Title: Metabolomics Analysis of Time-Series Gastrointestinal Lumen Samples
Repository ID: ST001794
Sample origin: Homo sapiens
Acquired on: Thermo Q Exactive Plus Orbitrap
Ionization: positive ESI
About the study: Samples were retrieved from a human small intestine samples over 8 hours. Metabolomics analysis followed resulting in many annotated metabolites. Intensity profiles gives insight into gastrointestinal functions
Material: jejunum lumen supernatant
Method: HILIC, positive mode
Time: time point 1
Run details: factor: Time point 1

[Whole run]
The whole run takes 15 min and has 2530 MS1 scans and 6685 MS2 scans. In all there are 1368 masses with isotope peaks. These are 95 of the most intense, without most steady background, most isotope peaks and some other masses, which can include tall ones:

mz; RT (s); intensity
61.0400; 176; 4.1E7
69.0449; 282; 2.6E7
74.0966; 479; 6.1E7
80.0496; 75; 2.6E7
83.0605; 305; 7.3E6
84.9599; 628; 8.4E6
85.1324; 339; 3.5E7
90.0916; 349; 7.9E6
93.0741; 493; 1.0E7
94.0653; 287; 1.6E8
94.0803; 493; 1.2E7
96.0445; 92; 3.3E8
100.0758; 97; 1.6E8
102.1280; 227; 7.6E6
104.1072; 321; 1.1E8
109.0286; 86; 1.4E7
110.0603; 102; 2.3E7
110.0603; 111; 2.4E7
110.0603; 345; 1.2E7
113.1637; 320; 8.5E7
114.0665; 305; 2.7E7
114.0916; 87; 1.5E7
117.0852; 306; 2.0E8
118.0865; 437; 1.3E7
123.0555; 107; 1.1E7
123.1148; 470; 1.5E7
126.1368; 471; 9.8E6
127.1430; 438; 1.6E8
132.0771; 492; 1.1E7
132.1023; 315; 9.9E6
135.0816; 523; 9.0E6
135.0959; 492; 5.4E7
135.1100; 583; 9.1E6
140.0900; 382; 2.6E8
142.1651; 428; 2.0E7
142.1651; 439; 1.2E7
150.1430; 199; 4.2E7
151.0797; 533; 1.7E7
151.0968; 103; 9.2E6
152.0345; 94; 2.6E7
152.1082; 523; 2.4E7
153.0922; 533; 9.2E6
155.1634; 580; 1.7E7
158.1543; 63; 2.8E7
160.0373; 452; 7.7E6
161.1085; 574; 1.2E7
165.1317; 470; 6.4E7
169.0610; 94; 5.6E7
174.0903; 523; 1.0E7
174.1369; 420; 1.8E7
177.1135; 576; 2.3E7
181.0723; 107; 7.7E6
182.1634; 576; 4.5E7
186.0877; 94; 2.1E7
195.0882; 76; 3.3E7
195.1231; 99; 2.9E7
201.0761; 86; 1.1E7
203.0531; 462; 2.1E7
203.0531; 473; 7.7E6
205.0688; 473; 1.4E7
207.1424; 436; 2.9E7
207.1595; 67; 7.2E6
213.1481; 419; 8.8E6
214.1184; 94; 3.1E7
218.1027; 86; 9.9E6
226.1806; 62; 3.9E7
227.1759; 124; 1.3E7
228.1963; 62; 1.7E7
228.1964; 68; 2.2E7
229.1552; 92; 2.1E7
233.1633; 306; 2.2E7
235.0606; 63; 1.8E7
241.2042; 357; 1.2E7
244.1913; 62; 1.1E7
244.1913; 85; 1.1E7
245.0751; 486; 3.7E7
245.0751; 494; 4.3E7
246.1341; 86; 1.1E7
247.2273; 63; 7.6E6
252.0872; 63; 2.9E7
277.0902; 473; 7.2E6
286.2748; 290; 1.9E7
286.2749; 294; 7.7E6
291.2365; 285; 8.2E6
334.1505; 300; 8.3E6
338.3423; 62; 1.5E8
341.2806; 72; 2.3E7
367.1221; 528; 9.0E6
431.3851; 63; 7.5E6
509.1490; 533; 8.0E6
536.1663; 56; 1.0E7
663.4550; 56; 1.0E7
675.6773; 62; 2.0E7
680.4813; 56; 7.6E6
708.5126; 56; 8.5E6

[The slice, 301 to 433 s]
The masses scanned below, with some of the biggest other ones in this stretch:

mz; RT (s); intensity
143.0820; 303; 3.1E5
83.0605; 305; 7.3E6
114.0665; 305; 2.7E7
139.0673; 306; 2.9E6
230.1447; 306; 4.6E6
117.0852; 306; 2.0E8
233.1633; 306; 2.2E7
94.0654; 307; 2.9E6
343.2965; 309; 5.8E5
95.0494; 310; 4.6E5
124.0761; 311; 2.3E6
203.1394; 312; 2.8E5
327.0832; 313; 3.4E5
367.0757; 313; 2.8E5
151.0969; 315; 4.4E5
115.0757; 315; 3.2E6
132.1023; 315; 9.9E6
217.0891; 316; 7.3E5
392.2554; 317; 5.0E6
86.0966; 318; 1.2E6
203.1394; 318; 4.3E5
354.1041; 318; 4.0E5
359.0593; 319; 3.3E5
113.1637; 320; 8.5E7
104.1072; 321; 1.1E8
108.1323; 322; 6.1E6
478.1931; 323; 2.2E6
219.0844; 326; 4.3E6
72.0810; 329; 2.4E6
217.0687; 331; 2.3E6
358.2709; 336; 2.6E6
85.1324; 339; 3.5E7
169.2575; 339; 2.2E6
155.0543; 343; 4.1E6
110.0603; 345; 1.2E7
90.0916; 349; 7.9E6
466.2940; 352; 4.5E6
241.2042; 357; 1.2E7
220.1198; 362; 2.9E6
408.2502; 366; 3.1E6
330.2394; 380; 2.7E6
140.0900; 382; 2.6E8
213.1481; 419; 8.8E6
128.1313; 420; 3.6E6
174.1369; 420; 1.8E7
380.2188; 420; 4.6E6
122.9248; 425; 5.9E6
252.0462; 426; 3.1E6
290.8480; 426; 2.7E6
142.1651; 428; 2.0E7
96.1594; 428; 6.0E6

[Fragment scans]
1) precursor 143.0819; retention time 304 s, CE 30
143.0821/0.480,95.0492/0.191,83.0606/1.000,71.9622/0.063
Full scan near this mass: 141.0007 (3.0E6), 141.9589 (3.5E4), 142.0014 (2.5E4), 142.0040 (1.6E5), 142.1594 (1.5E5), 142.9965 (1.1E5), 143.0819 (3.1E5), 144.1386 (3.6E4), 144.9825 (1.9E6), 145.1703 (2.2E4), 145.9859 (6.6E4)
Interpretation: Ion C6H11N2O2+, likely [M+H]+ of C6H10N2O2; structure open. Estimated probability 0.73.

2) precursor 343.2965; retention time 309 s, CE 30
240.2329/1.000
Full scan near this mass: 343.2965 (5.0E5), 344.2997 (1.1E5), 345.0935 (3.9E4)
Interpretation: Ion formula C19H39N2O3+; adduct and structure open. Estimated probability 1.00. Class: Carboxylic acids and derivatives.

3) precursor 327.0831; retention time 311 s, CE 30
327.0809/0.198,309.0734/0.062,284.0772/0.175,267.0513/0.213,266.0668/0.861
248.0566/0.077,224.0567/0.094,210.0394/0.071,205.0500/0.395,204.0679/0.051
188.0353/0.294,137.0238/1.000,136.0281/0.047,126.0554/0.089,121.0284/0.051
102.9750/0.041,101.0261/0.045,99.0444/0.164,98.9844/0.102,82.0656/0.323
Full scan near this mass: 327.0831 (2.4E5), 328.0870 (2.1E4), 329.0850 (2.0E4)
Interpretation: The ion is best explained as C13H15N2O8+.

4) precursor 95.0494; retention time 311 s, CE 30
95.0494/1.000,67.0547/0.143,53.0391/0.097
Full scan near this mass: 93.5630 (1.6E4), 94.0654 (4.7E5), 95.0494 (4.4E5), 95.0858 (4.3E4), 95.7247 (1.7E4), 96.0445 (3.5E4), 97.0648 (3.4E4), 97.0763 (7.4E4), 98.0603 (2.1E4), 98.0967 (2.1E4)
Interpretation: Ion C6H7O+, likely [M+H]+ of C6H6O; structure open. Estimated probability 0.86.
Structure candidates for C6H6O [M+H]+, most likely first: 41% Phenol, Oc1ccccc1 | 4% bicyclo[2.2.0]hex-5-en-2-one, O=C1CC2C=CC12 | 55% something else

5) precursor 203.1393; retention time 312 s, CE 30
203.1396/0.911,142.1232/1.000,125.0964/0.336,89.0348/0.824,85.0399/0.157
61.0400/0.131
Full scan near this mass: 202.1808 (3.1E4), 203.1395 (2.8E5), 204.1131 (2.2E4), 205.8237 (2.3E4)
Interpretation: Ion formula C9H19N2O3+; adduct and structure open. Estimated probability 1.00.

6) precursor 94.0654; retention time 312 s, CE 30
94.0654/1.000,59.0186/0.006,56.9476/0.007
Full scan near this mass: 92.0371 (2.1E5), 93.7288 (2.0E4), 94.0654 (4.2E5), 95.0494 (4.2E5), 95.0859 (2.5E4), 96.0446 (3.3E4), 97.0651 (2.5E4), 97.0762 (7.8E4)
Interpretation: Ion formula C6H8N+; adduct and structure open. This scan alone may not settle the call.

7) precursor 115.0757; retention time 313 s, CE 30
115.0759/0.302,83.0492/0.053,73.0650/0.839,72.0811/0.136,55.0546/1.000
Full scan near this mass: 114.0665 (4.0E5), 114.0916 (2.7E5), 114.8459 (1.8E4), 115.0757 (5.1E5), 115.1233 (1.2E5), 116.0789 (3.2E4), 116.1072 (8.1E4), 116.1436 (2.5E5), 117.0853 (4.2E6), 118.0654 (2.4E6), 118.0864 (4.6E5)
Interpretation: Ion formula C6H11O2+; adduct and structure open. Estimated probability 1.00.

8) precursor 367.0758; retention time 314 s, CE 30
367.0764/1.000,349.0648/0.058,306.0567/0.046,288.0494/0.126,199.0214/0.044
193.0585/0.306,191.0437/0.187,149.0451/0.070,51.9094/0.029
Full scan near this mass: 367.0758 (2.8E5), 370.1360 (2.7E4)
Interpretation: Ion formula probably C13H16N2NaO9+. Estimated probability 0.68.

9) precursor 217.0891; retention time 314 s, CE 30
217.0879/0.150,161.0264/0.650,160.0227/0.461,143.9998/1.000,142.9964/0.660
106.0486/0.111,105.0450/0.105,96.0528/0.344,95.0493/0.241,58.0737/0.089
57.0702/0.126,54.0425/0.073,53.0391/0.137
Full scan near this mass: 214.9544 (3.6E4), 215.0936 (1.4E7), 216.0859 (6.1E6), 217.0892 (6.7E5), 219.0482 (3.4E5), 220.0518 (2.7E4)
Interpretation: Likely magnesium adduct ion: MgC4H16N3O4Na+. Estimated probability 0.55.

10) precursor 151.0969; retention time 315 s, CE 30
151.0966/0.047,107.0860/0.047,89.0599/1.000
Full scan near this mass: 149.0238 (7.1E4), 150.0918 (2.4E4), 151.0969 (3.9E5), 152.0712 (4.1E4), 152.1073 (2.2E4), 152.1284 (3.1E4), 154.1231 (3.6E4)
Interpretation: Ion C6H15O4+, likely [M+H]+ of C6H14O4; structure open. Estimated probability 0.84.
Structure candidates for C6H14O4 [M+H]+, most likely first: 41% Triethylene glycol, OCCOCCOCCO | 59% something else

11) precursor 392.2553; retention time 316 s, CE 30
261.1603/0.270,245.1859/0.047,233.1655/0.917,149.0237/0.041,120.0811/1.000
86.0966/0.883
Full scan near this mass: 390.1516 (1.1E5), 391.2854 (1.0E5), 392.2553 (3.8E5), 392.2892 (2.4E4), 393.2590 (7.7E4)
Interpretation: Tentatively Phe-Leu-Ile, CCC(C)C(NC(=O)C(CC(C)C)NC(=O)C(N)Cc1ccccc1)C(=O)O or a related isomer (C21H33N3O4, [M+H]+). Estimated probability 0.52.

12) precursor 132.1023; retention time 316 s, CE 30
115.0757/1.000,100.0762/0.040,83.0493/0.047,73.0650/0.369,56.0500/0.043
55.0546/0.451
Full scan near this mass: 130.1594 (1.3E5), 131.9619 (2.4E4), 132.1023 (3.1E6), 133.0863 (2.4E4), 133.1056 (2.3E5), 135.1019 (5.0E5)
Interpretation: Ion formula C6H14NO2+; adduct and structure open. Estimated probability 1.00.

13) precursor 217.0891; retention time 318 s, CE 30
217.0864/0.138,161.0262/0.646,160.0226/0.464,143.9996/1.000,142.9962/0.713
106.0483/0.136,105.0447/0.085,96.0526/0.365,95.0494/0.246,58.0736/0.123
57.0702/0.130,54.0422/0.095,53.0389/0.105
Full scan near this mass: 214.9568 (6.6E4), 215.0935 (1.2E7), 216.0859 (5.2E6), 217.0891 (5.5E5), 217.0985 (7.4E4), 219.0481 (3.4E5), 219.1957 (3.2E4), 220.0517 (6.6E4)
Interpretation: Likely magnesium adduct ion: MgC4H16N3O4Na+. Estimated probability 0.55.

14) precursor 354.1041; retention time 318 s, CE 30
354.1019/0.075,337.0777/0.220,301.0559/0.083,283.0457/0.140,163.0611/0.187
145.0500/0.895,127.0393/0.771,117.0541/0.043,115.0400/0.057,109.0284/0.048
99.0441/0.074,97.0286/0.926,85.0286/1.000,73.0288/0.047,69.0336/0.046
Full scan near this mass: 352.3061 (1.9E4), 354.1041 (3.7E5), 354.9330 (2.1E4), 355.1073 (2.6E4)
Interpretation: Ion formula C12H20NO11+; adduct and structure open. Estimated probability 0.97.

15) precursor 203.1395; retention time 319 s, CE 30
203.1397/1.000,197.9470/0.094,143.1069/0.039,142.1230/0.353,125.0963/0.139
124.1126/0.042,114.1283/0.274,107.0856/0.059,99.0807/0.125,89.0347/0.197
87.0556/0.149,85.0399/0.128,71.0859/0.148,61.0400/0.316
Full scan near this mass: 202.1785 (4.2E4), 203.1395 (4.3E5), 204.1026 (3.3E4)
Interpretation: Ion formula C9H19N2O3+; adduct and structure open. Estimated probability 1.00.

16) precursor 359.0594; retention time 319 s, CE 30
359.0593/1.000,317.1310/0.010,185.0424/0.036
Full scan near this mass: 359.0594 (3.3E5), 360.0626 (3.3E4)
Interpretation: Ion C12H16NaO11+, likely [M+Na]+ of C12H16O11; structure open. This ion alone may not settle the call. Estimated probability 0.89.

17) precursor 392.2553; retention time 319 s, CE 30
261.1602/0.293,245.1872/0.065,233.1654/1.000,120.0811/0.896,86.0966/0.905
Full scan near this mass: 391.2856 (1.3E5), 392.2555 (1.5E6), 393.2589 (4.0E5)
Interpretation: Tentatively Phe-Leu-Ile, CCC(C)C(NC(=O)C(CC(C)C)NC(=O)C(N)Cc1ccccc1)C(=O)O or a related isomer (C21H33N3O4, [M+H]+). Estimated probability 0.52. Class: Polypeptides.

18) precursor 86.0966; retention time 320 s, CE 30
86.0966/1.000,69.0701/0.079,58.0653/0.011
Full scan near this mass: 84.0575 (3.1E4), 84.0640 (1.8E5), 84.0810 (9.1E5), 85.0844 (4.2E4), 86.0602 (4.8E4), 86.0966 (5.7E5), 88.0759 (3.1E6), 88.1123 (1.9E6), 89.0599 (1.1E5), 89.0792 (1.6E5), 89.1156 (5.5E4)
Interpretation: Comes out with scan 11, which has this ion among its fragments, so it may be a piece broken off in the ion source. Going by this scan only: Ion formula C5H12N+; adduct and structure open. May be an in-source fragment. Estimated probability 1.00.

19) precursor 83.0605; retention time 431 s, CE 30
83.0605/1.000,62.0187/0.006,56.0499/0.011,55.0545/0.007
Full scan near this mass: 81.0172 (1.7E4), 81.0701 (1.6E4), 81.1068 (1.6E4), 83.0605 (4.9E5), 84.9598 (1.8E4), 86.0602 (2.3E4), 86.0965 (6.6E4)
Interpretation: Ion C4H7N2+, likely [M+H]+ of C4H6N2; structure open.

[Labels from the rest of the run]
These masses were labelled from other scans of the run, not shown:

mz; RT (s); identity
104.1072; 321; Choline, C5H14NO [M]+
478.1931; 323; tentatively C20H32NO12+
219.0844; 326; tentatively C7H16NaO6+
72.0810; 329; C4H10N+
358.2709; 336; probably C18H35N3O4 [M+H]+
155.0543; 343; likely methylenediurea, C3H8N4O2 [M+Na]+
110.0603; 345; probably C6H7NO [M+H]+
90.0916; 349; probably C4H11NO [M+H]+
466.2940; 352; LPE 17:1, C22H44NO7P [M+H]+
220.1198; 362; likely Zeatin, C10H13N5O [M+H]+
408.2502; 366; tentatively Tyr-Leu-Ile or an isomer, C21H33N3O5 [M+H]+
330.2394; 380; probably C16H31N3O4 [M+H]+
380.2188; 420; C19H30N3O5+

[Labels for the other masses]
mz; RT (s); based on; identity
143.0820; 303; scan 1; probably C6H10N2O2 [M+H]+
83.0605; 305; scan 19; probably C4H6N2 [M+H]+
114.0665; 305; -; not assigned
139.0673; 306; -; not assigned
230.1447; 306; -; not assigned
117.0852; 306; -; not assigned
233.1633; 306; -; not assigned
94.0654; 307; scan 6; probably C6H8N+
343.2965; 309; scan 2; C19H39N2O3+
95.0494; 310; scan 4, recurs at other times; probably C6H6O [M+H]+ (perhaps background, or a peak's tail)
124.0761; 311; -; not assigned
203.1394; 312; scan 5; C9H19N2O3+
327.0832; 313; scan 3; C13H15N2O8+
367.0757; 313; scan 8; tentatively C13H16N2NaO9+
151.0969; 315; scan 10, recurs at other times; probably C6H14O4 [M+H]+ (perhaps background, or a peak's tail)
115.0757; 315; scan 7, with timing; C6H11O2+, probably an in-source fragment of the molecule that gives 132.1023 (C6H14NO2+)
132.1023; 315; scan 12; C6H14NO2+
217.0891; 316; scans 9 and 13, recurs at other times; probably a magnesium adduct ion (perhaps background, or a peak's tail)
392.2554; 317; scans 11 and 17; tentatively Phe-Leu-Ile or an isomer, C21H33N3O4 [M+H]+
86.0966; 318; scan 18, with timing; C5H12N+, probably an in-source fragment of the molecule that gives 392.2554 (tentatively Phe-Leu-Ile or an isomer)
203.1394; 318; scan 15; C9H19N2O3+
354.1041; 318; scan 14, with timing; probably [M+NH4]+ of the molecule that gives 359.0593 (C12H16O11)
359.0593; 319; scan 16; probably C12H16O11 [M+Na]+
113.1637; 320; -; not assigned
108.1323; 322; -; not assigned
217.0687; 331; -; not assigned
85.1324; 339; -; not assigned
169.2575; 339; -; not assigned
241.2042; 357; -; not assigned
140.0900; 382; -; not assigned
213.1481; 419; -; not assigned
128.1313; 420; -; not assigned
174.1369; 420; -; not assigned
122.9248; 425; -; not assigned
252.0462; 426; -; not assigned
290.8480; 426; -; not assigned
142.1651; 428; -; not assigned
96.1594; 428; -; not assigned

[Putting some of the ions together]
- At 317 s, 2 masses probably come from one molecule, tentatively Phe-Leu-Ile or an isomer (C21H33N3O4): 392.2554 [M+H]+ and 86.0966 fragment.
- At 319 s, 2 masses probably come from one molecule, C12H16O11: 359.0593 [M+Na]+ and 354.1041 [M+NH4]+.